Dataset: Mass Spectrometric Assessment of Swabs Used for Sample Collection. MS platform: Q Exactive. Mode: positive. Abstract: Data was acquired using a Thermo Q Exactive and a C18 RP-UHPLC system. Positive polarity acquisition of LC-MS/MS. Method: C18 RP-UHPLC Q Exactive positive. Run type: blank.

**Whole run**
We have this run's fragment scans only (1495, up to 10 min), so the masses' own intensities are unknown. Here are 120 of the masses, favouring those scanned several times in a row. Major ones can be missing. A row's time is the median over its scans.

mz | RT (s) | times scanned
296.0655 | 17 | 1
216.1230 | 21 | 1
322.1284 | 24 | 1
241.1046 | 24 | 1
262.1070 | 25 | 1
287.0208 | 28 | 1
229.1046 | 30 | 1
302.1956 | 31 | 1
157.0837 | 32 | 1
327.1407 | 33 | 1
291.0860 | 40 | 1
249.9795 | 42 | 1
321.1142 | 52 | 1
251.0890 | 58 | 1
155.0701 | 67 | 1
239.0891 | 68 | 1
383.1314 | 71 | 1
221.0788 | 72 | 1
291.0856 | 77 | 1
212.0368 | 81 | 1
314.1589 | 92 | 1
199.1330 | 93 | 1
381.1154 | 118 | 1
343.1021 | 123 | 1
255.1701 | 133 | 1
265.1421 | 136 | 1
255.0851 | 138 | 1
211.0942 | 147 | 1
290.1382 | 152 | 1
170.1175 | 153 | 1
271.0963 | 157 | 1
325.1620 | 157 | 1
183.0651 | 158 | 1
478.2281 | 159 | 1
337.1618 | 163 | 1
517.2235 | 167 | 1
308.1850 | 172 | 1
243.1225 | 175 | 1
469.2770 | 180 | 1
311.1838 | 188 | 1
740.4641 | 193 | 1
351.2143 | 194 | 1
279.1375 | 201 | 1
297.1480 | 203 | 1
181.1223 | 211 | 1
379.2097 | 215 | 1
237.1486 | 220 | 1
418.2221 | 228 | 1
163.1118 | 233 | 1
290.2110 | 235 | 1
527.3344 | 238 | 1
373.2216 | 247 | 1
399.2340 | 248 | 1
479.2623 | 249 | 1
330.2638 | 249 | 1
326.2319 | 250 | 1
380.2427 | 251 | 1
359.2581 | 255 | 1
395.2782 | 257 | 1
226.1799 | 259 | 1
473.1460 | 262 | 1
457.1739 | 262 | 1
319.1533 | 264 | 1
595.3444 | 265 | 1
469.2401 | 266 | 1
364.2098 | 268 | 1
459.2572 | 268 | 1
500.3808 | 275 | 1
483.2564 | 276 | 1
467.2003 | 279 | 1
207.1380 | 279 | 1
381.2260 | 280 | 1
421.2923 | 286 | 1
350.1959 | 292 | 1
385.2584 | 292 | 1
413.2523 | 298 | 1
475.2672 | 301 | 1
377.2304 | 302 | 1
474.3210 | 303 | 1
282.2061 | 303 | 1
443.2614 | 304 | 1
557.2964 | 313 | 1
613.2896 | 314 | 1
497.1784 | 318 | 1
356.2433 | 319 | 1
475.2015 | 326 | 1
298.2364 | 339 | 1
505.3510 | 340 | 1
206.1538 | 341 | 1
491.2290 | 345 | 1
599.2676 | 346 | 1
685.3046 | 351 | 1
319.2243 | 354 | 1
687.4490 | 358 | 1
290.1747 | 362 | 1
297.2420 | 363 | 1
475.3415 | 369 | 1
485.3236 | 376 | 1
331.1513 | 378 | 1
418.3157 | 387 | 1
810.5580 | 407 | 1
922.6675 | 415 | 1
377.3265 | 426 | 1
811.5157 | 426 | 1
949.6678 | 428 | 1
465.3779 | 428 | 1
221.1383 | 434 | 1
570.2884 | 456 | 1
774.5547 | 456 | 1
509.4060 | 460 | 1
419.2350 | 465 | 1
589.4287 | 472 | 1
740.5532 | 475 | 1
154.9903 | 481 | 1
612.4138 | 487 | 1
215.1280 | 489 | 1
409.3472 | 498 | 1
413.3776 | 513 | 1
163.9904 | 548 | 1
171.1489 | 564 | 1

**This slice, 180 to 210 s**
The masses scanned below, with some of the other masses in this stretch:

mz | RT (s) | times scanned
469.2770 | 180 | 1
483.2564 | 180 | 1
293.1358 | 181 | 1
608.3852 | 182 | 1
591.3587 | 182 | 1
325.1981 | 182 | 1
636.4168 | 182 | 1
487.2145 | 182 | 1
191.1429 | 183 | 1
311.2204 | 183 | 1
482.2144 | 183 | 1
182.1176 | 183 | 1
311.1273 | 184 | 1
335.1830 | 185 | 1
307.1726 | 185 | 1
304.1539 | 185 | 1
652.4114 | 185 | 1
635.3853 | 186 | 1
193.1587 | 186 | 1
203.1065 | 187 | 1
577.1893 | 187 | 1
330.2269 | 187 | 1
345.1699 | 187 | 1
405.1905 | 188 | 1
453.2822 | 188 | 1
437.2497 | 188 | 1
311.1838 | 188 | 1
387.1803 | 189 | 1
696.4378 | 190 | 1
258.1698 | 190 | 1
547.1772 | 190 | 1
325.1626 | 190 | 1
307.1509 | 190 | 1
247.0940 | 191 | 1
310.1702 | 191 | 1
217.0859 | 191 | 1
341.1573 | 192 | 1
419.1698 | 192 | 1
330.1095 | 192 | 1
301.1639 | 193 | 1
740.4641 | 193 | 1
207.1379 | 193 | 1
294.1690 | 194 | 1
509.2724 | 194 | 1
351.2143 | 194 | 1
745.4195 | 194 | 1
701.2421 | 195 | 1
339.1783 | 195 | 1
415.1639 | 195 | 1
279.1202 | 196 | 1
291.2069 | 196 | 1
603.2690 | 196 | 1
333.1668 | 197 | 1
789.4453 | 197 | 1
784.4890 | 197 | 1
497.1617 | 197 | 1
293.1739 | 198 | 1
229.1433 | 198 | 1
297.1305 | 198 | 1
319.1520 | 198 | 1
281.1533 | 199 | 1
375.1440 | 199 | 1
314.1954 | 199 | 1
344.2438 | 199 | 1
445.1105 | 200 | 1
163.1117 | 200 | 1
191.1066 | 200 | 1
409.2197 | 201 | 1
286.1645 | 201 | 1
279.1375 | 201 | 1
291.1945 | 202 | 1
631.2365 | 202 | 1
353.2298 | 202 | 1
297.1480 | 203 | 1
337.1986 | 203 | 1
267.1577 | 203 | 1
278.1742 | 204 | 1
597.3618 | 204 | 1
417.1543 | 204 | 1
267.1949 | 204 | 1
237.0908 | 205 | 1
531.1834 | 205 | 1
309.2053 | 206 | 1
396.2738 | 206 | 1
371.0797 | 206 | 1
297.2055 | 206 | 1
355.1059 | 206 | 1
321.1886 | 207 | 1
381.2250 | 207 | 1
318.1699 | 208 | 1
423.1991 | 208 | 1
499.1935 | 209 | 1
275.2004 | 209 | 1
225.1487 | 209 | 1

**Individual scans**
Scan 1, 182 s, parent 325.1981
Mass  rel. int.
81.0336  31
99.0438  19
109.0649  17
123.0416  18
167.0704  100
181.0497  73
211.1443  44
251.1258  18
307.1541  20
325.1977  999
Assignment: By mass alone: 109.0649 C7H9O+, 81.0336 C5H5O+. No confident formula. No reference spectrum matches.

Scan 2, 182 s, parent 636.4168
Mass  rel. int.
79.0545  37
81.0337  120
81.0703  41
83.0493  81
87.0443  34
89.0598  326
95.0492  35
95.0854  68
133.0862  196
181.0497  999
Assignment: Ion C28H62NO14+, likely [M+NH4]+ of C28H58O14; structure open. This scan alone may not settle the call.
Structure candidates for C28H58O14 [M+NH4]+, most likely first:
- CCOCCOCCOCCOCCOCCOCCOCCOCCOCCOCCOCCOCCOCCO (0.08)
- OCCOCCOCCOCCOCCOCCOCCCCOCCOCCOCCOCCOCCOCCO (in silico) (0.04)
- other (0.88)
Peak assignments:
- 181.0497 C9H9O4+
- 133.0862 C6H13O3+
- 95.0854 C7H11+
- 89.0598 C4H9O2+
- 83.0493 C5H7O+
- 81.0703 C6H9+
- 81.0337 C5H5O+

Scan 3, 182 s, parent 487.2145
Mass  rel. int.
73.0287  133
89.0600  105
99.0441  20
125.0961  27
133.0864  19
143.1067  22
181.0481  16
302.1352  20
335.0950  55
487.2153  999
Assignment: Ion C21H36NaO11+, likely [M+Na]+ of C21H36O11; structure open.
Peak assignments:
- 487.2153 precursor
- 335.0950 C11H20NaO10+ (C10H16O lost)
- 302.1352 C14H22O7+•
- 181.0481 C7H10NaO4+
- 143.1067 C8H15O2+
- 133.0864 C6H13O3+
- 99.0441 C5H7O2+
- 89.0600 C4H9O2+
- 73.0287 C3H5O2+

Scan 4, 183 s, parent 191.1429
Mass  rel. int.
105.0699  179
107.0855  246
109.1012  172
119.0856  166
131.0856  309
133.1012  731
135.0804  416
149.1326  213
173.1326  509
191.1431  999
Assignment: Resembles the [M+H-2H2O]+ spectrum of Dihydrojasmonic Acid (CCCCCC1C(=O)CCC1CC(=O)O, m/z 177.1274); the precursor differs by +CH2. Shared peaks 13, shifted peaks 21. That gives C13H19O+. Likely change: one more CH2 (methylated form or homolog). The formula is firmer than the structure.
Peak assignments:
- 191.1431 precursor
- 173.1326 C13H17+ (H2O lost)
- 149.1326 C11H17+ (C2H2O lost)
- 135.0804 C9H11O+ (C4H8 lost)
- 133.1012 C10H13+ (C3H6O lost)
- 131.0856 C10H11+ (C3H8O lost)
- 119.0856 C9H11+ (C4H8O lost)
- 109.1012 C8H13+ (C5H6O lost)
- 107.0855 C8H11+ (C5H8O lost)
- 105.0699 C8H9+ (C5H10O lost)

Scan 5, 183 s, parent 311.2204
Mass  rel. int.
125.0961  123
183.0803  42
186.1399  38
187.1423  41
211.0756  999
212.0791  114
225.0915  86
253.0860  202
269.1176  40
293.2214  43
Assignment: Best ion formula, uncertain: C18H31O4+. This scan alone may not settle the call. Some main peaks are unassigned, so the spectrum may be mixed.

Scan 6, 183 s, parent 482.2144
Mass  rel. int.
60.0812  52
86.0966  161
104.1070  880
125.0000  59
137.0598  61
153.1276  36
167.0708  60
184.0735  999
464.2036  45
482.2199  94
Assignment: Best ion formula, uncertain: C20H37NO10P+.
Peak assignments:
- 482.2199 precursor
- 464.2036 C20H35NO9P+ (H2O lost)
- 184.0735 C5H15NO4P+
- 167.0708 C9H11O3+
- 137.0598 C8H9O2+
- 125.0000 C2H6O4P+
- 104.1070 C5H14NO+
- 86.0966 C5H12N+
- 60.0812 C3H10N+

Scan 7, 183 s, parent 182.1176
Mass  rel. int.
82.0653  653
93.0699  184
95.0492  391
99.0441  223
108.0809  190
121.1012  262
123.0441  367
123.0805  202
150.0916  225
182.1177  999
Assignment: The ion is C10H16NO2+.
Peak assignments:
- 182.1177 precursor
- 150.0916 C9H12NO+ (CH4O lost)
- 123.0441 C7H7O2+ (C3H9N lost)
- 121.1012 C9H13+ (CH3NO2 lost)
- 108.0809 C7H10N+ (C3H6O2 lost)
- 99.0441 C5H7O2+ (C5H9N lost)
- 95.0492 C6H7O+ (C4H9NO lost)
- 93.0699 C7H9+ (C3H7NO2 lost)
- 82.0653 C5H8N+ (C5H8O2 lost)

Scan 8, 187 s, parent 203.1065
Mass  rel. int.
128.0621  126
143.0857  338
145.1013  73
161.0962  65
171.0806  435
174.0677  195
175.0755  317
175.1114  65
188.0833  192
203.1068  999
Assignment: The ion is C13H15O2+.
Peak assignments:
- 203.1068 precursor
- 188.0833 C12H12O2+•
- 175.1114 C12H15O+ (CO lost)
- 175.0755 C11H11O2+ (C2H4 lost)
- 174.0677 C11H10O2+•
- 171.0806 C12H11O+ (CH4O lost)
- 161.0962 C11H13O+ (C2H2O lost)
- 145.1013 C11H13+ (C2H2O2 lost)
- 143.0857 C11H11+ (C2H4O2 lost)
- 128.0621 C10H8+•

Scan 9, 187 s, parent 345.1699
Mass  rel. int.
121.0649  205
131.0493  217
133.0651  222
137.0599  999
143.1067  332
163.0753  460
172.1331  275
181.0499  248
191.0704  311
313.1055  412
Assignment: Ion C20H25O5+, likely [M+H]+ of C20H24O5; structure open.
Peak assignments:
- 191.0704 C11H11O3+ (C9H14O2 lost)
- 181.0499 C9H9O4+ (C11H16O lost)
- 163.0753 C10H11O2+ (C10H14O3 lost)
- 143.1067 C8H15O2+
- 137.0599 C8H9O2+
- 133.0651 C9H9O+
- 131.0493 C9H7O+
- 121.0649 C8H9O+

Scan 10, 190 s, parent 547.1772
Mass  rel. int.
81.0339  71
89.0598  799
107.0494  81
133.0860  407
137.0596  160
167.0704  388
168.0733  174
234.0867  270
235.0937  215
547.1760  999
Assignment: Ion C25H32NaO12+, likely [M+Na]+ of C25H32O12; structure open.
Structure candidates for C25H32O12 [M+Na]+, most likely first:
- COc1cc(C(=O)OCC2OC(Oc3c(OC)cc(CCCO)cc3OC)C(O)C(O)C2O)ccc1O (in silico) (0.21)
- other (0.79)
Peak assignments:
- 547.1760 precursor
- 235.0937 C11H16NaO4+
- 234.0867 C11H15NaO4+•
- 167.0704 C9H11O3+
- 137.0596 C8H9O2+
- 133.0860 C6H13O3+
- 107.0494 C7H7O+
- 89.0598 C4H9O2+
- 81.0339 C5H5O+

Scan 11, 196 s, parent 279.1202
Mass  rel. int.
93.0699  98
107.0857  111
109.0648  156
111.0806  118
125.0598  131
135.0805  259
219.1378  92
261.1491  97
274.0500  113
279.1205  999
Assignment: Best ion formula, uncertain: C13H20NaO5+.
Peak assignments:
- 279.1205 precursor
- 135.0805 C9H11O+ (C4H9NaO4 lost)
- 125.0598 C7H9O2+ (C6H11NaO3 lost)
- 111.0806 C7H11O+ (C6H9NaO4 lost)
- 109.0648 C7H9O+ (C6H11NaO4 lost)
- 107.0857 C8H11+ (C5H9NaO5 lost)
- 93.0699 C7H9+ (C6H11NaO5 lost)

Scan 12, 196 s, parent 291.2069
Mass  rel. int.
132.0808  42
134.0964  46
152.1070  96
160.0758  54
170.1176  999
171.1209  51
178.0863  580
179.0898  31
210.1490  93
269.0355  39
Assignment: Formula candidates: C17H27N2O2+ 0.84. Top candidate: [M+H]+ of C17H26N2O2. If C17H27N2O2+: fragments: 210.1490 C12H20NO2+, 178.0863 C10H12NO2+, 170.1176 C9H16NO2+, 160.0758 C10H10NO+, 152.1070 C9H14NO+, 134.0964 C9H12N+, 132.0808 C9H10N+. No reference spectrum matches.

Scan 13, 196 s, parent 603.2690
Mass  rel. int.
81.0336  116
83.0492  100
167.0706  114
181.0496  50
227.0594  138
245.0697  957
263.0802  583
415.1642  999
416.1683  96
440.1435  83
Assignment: By mass alone: 167.0706 C9H11O3+, 83.0492 C5H7O+, 81.0336 C5H5O+. No confident formula. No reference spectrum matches.

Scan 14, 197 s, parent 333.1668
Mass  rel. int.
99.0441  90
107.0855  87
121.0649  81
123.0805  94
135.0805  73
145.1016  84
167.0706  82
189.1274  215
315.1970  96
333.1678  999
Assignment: Best ion formula, uncertain: C17H26NaO5+.
Peak assignments:
- 333.1678 precursor
- 189.1274 C13H17O+ (C4H9NaO4 lost)
- 167.0706 C9H11O3+ (C8H15NaO2 lost)
- 145.1016 C11H13+ (C6H13NaO5 lost)
- 135.0805 C9H11O+ (C8H15NaO4 lost)
- 121.0649 C8H9O+
- 107.0855 C8H11+
- 99.0441 C5H7O2+

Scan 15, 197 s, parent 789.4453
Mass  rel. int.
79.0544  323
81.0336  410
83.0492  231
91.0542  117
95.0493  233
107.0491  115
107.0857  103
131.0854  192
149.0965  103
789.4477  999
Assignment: [M+Na]+ of C34H70O18, probably HO-PEG17-OH, OCCOCCOCCOCCOCCOCCOCCOCCOCCOCCOCCOCCOCCOCCOCCOCCOCCO. Class: Organooxygen compounds. This ion alone may not settle the call.
Peak assignments:
- 789.4477 precursor
- 149.0965 C10H13O+
- 131.0854 C10H11+
- 107.0857 C8H11+
- 107.0491 C7H7O+
- 95.0493 C6H7O+
- 91.0542 C7H7+
- 83.0492 C5H7O+
- 81.0336 C5H5O+
- 79.0544 C6H7+

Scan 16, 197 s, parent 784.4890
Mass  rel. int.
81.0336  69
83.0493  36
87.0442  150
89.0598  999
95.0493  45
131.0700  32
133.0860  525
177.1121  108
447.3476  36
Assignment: Elutes with scan 15, and the two masses fit one molecule, C34H70O18, as [M+Na]+ there and [M+NH4]+ here. [M+NH4]+ of C34H70O18, probably HO-PEG17-OH, OCCOCCOCCOCCOCCOCCOCCOCCOCCOCCOCCOCCOCCOCCOCCOCCOCCO. Class: Organooxygen compounds. This scan alone may not settle the call.
Structure candidates for C34H70O18 [M+NH4]+, most likely first:
- HO-PEG17-OH, OCCOCCOCCOCCOCCOCCOCCOCCOCCOCCOCCOCCOCCOCCOCCOCCOCCO (0.78)
- other (0.22)
Peak assignments:
- 177.1121 C8H17O4+ (piece *CCOCCOCCOCCO)
- 133.0860 C6H13O3+ (piece *CCOCCOCCO)
- 95.0493 C6H7O+
- 89.0598 C4H9O2+ (piece *CCOCCO)
- 87.0442 C4H7O2+
- 81.0336 C5H5O+

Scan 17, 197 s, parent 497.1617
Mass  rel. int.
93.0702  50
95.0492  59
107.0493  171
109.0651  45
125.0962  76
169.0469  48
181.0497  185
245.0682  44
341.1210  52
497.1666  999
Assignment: By mass alone: 109.0651 C7H9O+, 107.0493 C7H7O+, 95.0492 C6H7O+, 93.0702 C7H9+. No confident formula. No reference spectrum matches.

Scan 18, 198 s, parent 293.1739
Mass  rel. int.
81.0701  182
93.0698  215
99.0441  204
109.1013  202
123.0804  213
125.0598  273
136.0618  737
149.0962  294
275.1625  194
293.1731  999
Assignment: Losses from the precursor: H2O to 275.1625. By mass alone: 149.0962 C10H13O+, 136.0618 C5H6N5+, 125.0598 C7H9O2+, 109.1013 C8H13+, 99.0441 C5H7O2+, 93.0698 C7H9+, 81.0701 C6H9+. No confident formula. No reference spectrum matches.

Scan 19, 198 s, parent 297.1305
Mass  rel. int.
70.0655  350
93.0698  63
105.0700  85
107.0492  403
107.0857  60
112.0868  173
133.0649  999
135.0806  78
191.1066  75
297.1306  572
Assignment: By mass alone: 135.0806 C9H11O+, 112.0868 C5H10N3+, 107.0857 C8H11+, 107.0492 C7H7O+, 105.0700 C8H9+, 93.0698 C7H9+, 70.0655 C4H8N+. Formula candidates: C11H17N6O4+ 0.34. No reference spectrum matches.

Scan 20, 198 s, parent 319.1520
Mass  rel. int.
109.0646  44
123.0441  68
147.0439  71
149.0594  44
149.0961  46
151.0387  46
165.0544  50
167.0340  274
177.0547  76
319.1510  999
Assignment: Ion C16H24NaO5+, likely [M+Na]+ of C16H24O5; structure open.
Peak assignments:
- 319.1510 precursor
- 177.0547 C10H9O3+
- 167.0340 C8H7O4+ (C8H17NaO lost)
- 165.0544 C9H9O3+ (C7H15NaO2 lost)
- 151.0387 C8H7O3+ (C8H17NaO2 lost)
- 149.0961 C10H13O+ (C6H11NaO4 lost)
- 149.0594 C9H9O2+ (C7H15NaO3 lost)
- 147.0439 C9H7O2+
- 123.0441 C7H7O2+ (C9H17NaO3 lost)
- 109.0646 C7H9O+

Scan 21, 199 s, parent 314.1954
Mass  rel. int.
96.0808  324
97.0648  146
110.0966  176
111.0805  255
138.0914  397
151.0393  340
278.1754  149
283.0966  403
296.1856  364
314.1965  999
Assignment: Comes out with scan 20, and the two masses fit one molecule, C16H24O5, as [M+Na]+ there and [M+NH4]+ here. The ion is then C16H28NO5+.
Peak assignments:
- 314.1965 precursor
- 296.1856 C16H26NO4+ (H2O lost)
- 278.1754 C16H24NO3+ (2 H2O lost)
- 151.0393 C8H7O3+
- 138.0914 C8H12NO+ (C8H16O4 lost)
- 111.0805 C7H11O+
- 110.0966 C7H12N+
- 97.0648 C6H9O+
- 96.0808 C6H10N+

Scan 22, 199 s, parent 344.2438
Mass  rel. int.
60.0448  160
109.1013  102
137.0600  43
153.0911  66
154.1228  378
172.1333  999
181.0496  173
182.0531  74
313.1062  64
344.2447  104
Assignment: Formula candidates: C18H34NO5+ 0.83. Top candidate: [M+H]+ of C18H33NO5. If C18H34NO5+: peaks explained: 181.0496 C9H9O4+, 172.1333 C9H18NO2+, 154.1228 C9H16NO+, 153.0911 C9H13O2+, 137.0600 C8H9O2+, 109.1013 C8H13+, 60.0448 C2H6NO+. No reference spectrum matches.

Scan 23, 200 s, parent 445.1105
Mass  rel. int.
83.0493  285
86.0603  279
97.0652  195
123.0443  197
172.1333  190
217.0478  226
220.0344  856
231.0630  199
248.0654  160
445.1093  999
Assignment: [M+Na]+ of C20H22O10; best candidate, uncertain: COc1cc(C(=O)C(CO)Oc2c(OC)cc(C(=O)O)cc2OC)cc(OC)c1O. This scan alone may not settle the call.
Structure candidates for C20H22O10 [M+Na]+, most likely first:
- COc1cc(C(=O)C(CO)Oc2c(OC)cc(C(=O)O)cc2OC)cc(OC)c1O (0.60)
- other (0.40)
Peak assignments:
- 445.1093 precursor
- 248.0654 C11H13NaO5+•
- 231.0630 C11H12NaO4+
- 220.0344 C9H9NaO5+•
- 217.0478 C10H10NaO4+
- 123.0443 C7H7O2+
- 97.0652 C6H9O+
- 83.0493 C5H7O+

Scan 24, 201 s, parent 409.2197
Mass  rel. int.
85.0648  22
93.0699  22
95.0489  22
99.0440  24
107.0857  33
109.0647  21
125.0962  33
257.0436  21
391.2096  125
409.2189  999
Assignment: Ion C20H34NaO7+, likely [M+Na]+ of C20H34O7; structure open.
Peak assignments:
- 409.2189 precursor
- 391.2096 C20H32NaO6+ (H2O lost)
- 109.0647 C7H9O+
- 107.0857 C8H11+
- 99.0440 C5H7O2+
- 95.0489 C6H7O+
- 93.0699 C7H9+
- 85.0648 C5H9O+

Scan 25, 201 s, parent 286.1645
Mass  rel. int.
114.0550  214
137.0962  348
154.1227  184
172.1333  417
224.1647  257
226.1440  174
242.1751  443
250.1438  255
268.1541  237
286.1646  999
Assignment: The ion is C14H24NO5+.
Peak assignments:
- 286.1646 precursor
- 268.1541 C14H22NO4+ (H2O lost)
- 250.1438 C14H20NO3+ (2 H2O lost)
- 242.1751 C13H24NO3+ (CO2 lost)
- 226.1440 C12H20NO3+ (C2H4O2 lost)
- 224.1647 C13H22NO2+ (CH2O3 lost)
- 172.1333 C9H18NO2+ (C5H6O3 lost)
- 154.1227 C9H16NO+ (C5H8O4 lost)
- 137.0962 C9H13O+ (C5H11NO4 lost)
- 114.0550 C5H8NO2+ (C9H16O3 lost)

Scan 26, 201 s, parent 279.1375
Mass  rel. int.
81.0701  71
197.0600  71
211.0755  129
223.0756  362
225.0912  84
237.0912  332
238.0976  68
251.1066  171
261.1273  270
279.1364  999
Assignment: Losses from the precursor: H2O to 261.1273, C2H4 to 251.1066, C3H6 to 237.0912, C4H8 to 223.0756. Formula candidates: C19H19O2+ 0.69; C11H23N2O4S+ 0.31. If C19H19O2+: assigned product ions: 261.1273 C19H17O+, 251.1066 C17H15O2+, 237.0912 C16H13O2+, 225.0912 C15H13O2+, 223.0756 C15H11O2+, 211.0755 C14H11O2+, 197.0600 C13H9O2+, 81.0701 C6H9+. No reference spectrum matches.

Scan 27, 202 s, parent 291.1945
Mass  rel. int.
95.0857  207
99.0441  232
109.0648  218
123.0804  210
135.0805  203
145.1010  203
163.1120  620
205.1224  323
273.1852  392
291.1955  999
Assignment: The ion is C18H27O3+.
Peak assignments:
- 291.1955 precursor
- 273.1852 C18H25O2+ (H2O lost)
- 205.1224 C13H17O2+ (C5H10O lost)
- 163.1120 C11H15O+ (C7H12O2 lost)
- 145.1010 C11H13+ (C7H14O3 lost)
- 135.0805 C9H11O+ (C9H16O2 lost)
- 109.0648 C7H9O+ (C11H18O2 lost)
- 99.0441 C5H7O2+ (C13H20O lost)
- 95.0857 C7H11+ (C11H16O3 lost)

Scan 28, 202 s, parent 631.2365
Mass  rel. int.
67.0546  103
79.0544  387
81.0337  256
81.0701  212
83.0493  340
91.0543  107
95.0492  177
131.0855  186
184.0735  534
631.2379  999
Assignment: By mass alone: 131.0855 C10H11+, 95.0492 C6H7O+, 91.0543 C7H7+, 83.0493 C5H7O+, 81.0701 C6H9+, 81.0337 C5H5O+, 79.0544 C6H7+, 67.0546 C5H7+. No confident formula. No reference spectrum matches.

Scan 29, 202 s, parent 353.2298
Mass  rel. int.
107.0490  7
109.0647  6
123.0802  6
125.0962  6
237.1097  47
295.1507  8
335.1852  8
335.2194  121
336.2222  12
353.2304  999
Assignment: Ion C18H34NaO5+, likely [M+Na]+ of C18H34O5; structure open.
Peak assignments:
- 353.2304 precursor
- 335.2194 C18H32NaO4+ (H2O lost)
- 295.1507 C14H24NaO5+ (C4H10 lost)
- 237.1097 C11H18NaO4+ (C7H16O lost)
- 109.0647 C7H9O+
- 107.0490 C7H7O+

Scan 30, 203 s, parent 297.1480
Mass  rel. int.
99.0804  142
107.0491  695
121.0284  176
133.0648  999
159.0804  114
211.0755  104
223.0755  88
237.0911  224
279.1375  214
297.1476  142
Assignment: The ion is C19H21O3+.
Peak assignments:
- 297.1476 precursor
- 279.1375 C19H19O2+ (H2O lost)
- 237.0911 C16H13O2+ (C3H8O lost)
- 223.0755 C15H11O2+ (C4H10O lost)
- 211.0755 C14H11O2+ (C5H10O lost)
- 159.0804 C11H11O+ (C8H10O2 lost)
- 133.0648 C9H9O+ (C10H12O2 lost)
- 121.0284 C7H5O2+ (C12H16O lost)
- 107.0491 C7H7O+ (C12H14O2 lost)
- 99.0804 C6H11O+ (C13H10O2 lost)

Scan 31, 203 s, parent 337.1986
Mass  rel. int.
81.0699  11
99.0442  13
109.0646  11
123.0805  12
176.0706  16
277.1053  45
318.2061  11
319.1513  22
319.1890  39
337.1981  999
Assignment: Losses from the precursor: H2O to 319.1890. By mass alone: 109.0646 C7H9O+, 99.0442 C5H7O2+, 81.0699 C6H9+. No confident formula. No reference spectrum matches.

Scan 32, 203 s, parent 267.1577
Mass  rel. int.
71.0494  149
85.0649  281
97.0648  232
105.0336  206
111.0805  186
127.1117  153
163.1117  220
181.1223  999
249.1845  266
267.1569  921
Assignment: By mass alone: 163.1117 C11H15O+, 127.1117 C8H15O+, 111.0805 C7H11O+, 97.0648 C6H9O+, 85.0649 C5H9O+, 71.0494 C4H7O+. No confident formula. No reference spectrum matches.

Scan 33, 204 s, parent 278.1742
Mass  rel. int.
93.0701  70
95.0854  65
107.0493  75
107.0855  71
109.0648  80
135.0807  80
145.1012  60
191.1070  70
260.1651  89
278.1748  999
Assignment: The ion is C16H24NO3+.
Peak assignments:
- 278.1748 precursor
- 260.1651 C16H22NO2+ (H2O lost)
- 191.1070 C12H15O2+ (C4H9NO lost)
- 145.1012 C11H13+ (C5H11NO3 lost)
- 135.0807 C9H11O+ (C7H13NO2 lost)
- 109.0648 C7H9O+ (C9H15NO2 lost)
- 107.0855 C8H11+ (C8H13NO3 lost)
- 107.0493 C7H7O+ (C9H17NO2 lost)
- 95.0854 C7H11+ (C9H13NO3 lost)
- 93.0701 C7H9+ (C9H15NO3 lost)

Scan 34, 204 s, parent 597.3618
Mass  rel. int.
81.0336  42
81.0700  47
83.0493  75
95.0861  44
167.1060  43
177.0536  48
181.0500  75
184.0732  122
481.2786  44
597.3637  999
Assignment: By mass alone: 95.0861 C7H11+, 83.0493 C5H7O+, 81.0700 C6H9+, 81.0336 C5H5O+. No confident formula. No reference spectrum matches.

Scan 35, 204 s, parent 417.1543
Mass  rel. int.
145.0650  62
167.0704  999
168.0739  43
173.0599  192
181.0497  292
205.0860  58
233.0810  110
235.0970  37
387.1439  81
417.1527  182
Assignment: The ion is C22H25O8+.
Peak assignments:
- 417.1527 precursor
- 387.1439 C21H23O7+ (CH2O lost)
- 233.0810 C13H13O4+ (C9H12O4 lost)
- 205.0860 C12H13O3+
- 181.0497 C9H9O4+
- 173.0599 C11H9O2+
- 167.0704 C9H11O3+
- 145.0650 C10H9O+

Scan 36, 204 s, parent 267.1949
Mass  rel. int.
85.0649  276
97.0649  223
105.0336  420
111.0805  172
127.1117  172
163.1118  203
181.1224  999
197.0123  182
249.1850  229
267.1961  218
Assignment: The ion is C16H27O3+.
Peak assignments:
- 267.1961 precursor
- 249.1850 C16H25O2+ (H2O lost)
- 181.1224 C11H17O2+ (C5H10O lost)
- 163.1118 C11H15O+ (C5H12O2 lost)
- 127.1117 C8H15O+ (C8H12O2 lost)
- 111.0805 C7H11O+ (C9H16O2 lost)
- 105.0336 C7H5O+
- 97.0649 C6H9O+ (C10H18O2 lost)
- 85.0649 C5H9O+ (C11H18O2 lost)

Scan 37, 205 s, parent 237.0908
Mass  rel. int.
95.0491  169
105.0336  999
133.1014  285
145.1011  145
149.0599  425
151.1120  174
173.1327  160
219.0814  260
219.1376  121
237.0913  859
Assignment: The ion is C16H13O2+.
Peak assignments:
- 237.0913 precursor
- 219.0814 C16H11O+ (H2O lost)
- 149.0599 C9H9O2+ (C7H4 lost)
- 105.0336 C7H5O+ (C9H8O lost)
- 95.0491 C6H7O+ (C10H6O lost)

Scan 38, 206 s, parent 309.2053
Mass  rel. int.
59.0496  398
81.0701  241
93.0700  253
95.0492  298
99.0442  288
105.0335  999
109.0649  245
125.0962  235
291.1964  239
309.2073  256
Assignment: The ion is C18H29O4+.
Peak assignments:
- 309.2073 precursor
- 291.1964 C18H27O3+ (H2O lost)
- 109.0649 C7H9O+
- 105.0335 C7H5O+
- 99.0442 C5H7O2+
- 95.0492 C6H7O+
- 93.0700 C7H9+
- 81.0701 C6H9+
- 59.0496 C3H7O+

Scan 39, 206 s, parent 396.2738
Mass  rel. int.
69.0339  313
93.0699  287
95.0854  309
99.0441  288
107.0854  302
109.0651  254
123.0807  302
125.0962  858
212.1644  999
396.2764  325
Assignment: The ion is C22H38NO5+.
Peak assignments:
- 396.2764 precursor
- 212.1644 C12H22NO2+ (C10H16O3 lost)
- 109.0651 C7H9O+
- 107.0854 C8H11+
- 99.0441 C5H7O2+
- 95.0854 C7H11+
- 93.0699 C7H9+
- 69.0339 C4H5O+

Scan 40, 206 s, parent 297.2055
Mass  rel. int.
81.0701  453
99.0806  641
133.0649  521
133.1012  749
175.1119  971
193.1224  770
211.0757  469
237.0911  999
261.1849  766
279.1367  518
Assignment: The ion is C17H29O4+.
Structure candidates for C17H28O4 [M+H]+, most likely first:
- Albocycline K3, CC1=CC=CC(C)(O)CCC(=O)OC(C)C(C)CCC1O (0.07)
- 5,6-Dihydrocineromycin B, CC1=CCCC(C)C(C)OC(=O)C=CC(C)(O)CCC1O (0.05)
- other (0.88)
Peak assignments:
- 261.1849 C17H25O2+ (2 H2O lost)
- 193.1224 C12H17O2+ (C5H12O2 lost)
- 133.1012 C10H13+ (C7H16O4 lost)
- 133.0649 C9H9O+
- 99.0806 C6H11O+ (C11H18O3 lost)
- 81.0701 C6H9+

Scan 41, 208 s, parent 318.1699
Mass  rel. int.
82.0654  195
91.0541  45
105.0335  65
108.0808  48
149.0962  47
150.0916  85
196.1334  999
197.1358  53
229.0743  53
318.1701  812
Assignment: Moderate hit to cocaethylene, CCOC(=O)C1C(OC(=O)c2ccccc2)CC2CCC1N2C; C18H23NO4 as [M+H]+. The formula is firmer than the structure.
Peak assignments:
- 318.1701 precursor
- 196.1334 C11H18NO2+ (C7H6O2 lost)
- 150.0916 C9H12NO+ (C9H12O3 lost)
- 108.0808 C7H10N+
- 105.0335 C7H5O+
- 91.0541 C7H7+
- 82.0654 C5H8N+

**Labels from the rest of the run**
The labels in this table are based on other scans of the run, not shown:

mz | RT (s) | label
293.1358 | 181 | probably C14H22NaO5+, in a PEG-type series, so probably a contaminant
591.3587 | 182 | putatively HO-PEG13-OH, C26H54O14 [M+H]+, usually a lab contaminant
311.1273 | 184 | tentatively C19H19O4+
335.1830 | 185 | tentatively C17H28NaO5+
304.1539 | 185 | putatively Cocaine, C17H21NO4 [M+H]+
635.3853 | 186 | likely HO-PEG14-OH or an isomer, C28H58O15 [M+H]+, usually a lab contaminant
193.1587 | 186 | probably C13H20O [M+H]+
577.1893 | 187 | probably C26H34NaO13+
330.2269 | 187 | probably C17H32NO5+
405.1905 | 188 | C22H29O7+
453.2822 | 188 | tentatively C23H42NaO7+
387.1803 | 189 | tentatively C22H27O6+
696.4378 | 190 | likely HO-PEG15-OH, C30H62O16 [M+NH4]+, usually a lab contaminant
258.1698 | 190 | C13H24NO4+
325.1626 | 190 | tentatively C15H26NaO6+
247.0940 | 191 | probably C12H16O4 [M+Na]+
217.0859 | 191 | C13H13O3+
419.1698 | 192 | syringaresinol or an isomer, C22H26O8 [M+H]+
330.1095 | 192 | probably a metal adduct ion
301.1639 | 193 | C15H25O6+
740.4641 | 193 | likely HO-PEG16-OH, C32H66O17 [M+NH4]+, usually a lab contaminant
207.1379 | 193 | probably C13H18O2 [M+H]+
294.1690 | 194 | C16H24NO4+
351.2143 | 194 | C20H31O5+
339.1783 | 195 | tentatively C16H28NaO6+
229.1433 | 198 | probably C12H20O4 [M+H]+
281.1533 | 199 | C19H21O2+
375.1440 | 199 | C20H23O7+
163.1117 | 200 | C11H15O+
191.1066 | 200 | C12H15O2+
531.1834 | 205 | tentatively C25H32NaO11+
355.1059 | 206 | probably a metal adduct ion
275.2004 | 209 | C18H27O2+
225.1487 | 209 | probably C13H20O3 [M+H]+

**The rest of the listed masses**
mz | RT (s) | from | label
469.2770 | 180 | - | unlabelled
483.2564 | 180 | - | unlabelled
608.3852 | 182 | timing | probably [M+NH4]+ of the molecule that gives 591.3587 (putatively HO-PEG13-OH), usually a lab contaminant
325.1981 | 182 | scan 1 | unlabelled
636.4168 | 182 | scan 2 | probably C28H58O14 [M+NH4]+
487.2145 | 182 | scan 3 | probably C21H36O11 [M+Na]+
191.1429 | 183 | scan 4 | C13H19O+
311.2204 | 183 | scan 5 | tentatively C18H31O4+ (the spectrum may be mixed)
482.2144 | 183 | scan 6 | tentatively C20H37NO10P+
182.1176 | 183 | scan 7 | C10H16NO2+
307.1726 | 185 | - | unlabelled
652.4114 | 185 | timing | probably [M+NH4]+ of the molecule that gives 635.3853 (likely HO-PEG14-OH or an isomer), usually a lab contaminant
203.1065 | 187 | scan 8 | C13H15O2+
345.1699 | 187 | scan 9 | probably C20H24O5 [M+H]+
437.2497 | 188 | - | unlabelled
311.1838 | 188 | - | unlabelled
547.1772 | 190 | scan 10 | probably C25H32O12 [M+Na]+
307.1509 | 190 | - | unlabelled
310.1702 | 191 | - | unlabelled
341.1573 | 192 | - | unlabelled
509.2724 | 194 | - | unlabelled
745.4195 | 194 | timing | probably [M+Na]+ of the molecule that gives 740.4641 (likely HO-PEG16-OH), usually a lab contaminant
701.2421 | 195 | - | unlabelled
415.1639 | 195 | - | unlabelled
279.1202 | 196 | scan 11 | tentatively C13H20NaO5+
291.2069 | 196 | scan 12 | unlabelled
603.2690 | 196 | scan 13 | unlabelled
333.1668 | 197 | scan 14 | tentatively C17H26NaO5+
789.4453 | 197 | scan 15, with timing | probably [M+Na]+ of the molecule that gives 784.4890 (likely HO-PEG17-OH), usually a lab contaminant
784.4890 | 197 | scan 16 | likely HO-PEG17-OH, C34H70O18 [M+NH4]+, usually a lab contaminant
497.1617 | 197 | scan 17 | unlabelled
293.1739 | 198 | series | probably an ethoxylated polymer, in a series with steps of C2H4O
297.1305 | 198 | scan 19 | unlabelled
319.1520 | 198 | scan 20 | probably C16H24O5 [M+Na]+
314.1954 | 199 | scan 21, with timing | probably [M+NH4]+ of the molecule that gives 319.1520 (C16H24O5)
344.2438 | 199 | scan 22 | unlabelled
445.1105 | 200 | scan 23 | tentatively COc1cc(C(=O)C(CO)Oc2c(OC)cc(C(=O)O)cc2OC)cc(OC)c1O, C20H22O10 [M+Na]+
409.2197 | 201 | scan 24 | probably C20H34O7 [M+Na]+
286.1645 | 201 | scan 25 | C14H24NO5+
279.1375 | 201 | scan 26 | unlabelled
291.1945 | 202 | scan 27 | C18H27O3+
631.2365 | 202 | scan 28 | unlabelled
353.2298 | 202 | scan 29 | probably C18H34O5 [M+Na]+
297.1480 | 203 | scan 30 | C19H21O3+
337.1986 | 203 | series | probably an ethoxylated polymer, in a series with steps of C2H4O
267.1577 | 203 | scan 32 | unlabelled
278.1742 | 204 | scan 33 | C16H24NO3+
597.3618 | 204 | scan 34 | unlabelled
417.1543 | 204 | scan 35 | C22H25O8+
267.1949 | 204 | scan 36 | C16H27O3+
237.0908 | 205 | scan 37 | C16H13O2+
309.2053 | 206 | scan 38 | C18H29O4+
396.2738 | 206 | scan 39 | C22H38NO5+
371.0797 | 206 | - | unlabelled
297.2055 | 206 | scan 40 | C17H29O4+
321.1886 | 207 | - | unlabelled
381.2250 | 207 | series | probably an ethoxylated polymer, in a series with steps of C2H4O
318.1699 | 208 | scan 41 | tentatively cocaethylene or an isomer, C18H23NO4 [M+H]+
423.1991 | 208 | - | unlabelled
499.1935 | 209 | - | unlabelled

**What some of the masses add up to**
- At 182 s, 2 masses probably come from one molecule, putatively HO-PEG13-OH (C26H54O14), usually a lab contaminant: 591.3587 [M+H]+ and 608.3852 [M+NH4]+.
- At 186 s, 2 masses probably come from one molecule, likely HO-PEG14-OH or an isomer (C28H58O15), usually a lab contaminant: 635.3853 [M+H]+ and 652.4114 [M+NH4]+.
- At 193 s, 2 masses probably come from one molecule, likely HO-PEG16-OH (C32H66O17), usually a lab contaminant: 740.4641 [M+NH4]+ and 745.4195 [M+Na]+.
- At 197 s, 2 masses probably come from one molecule, likely HO-PEG17-OH (C34H70O18), usually a lab contaminant: 784.4890 [M+NH4]+ and 789.4453 [M+Na]+.
- At 198 s, 2 masses probably come from one molecule, C16H24O5: 319.1520 [M+Na]+ and 314.1954 [M+NH4]+.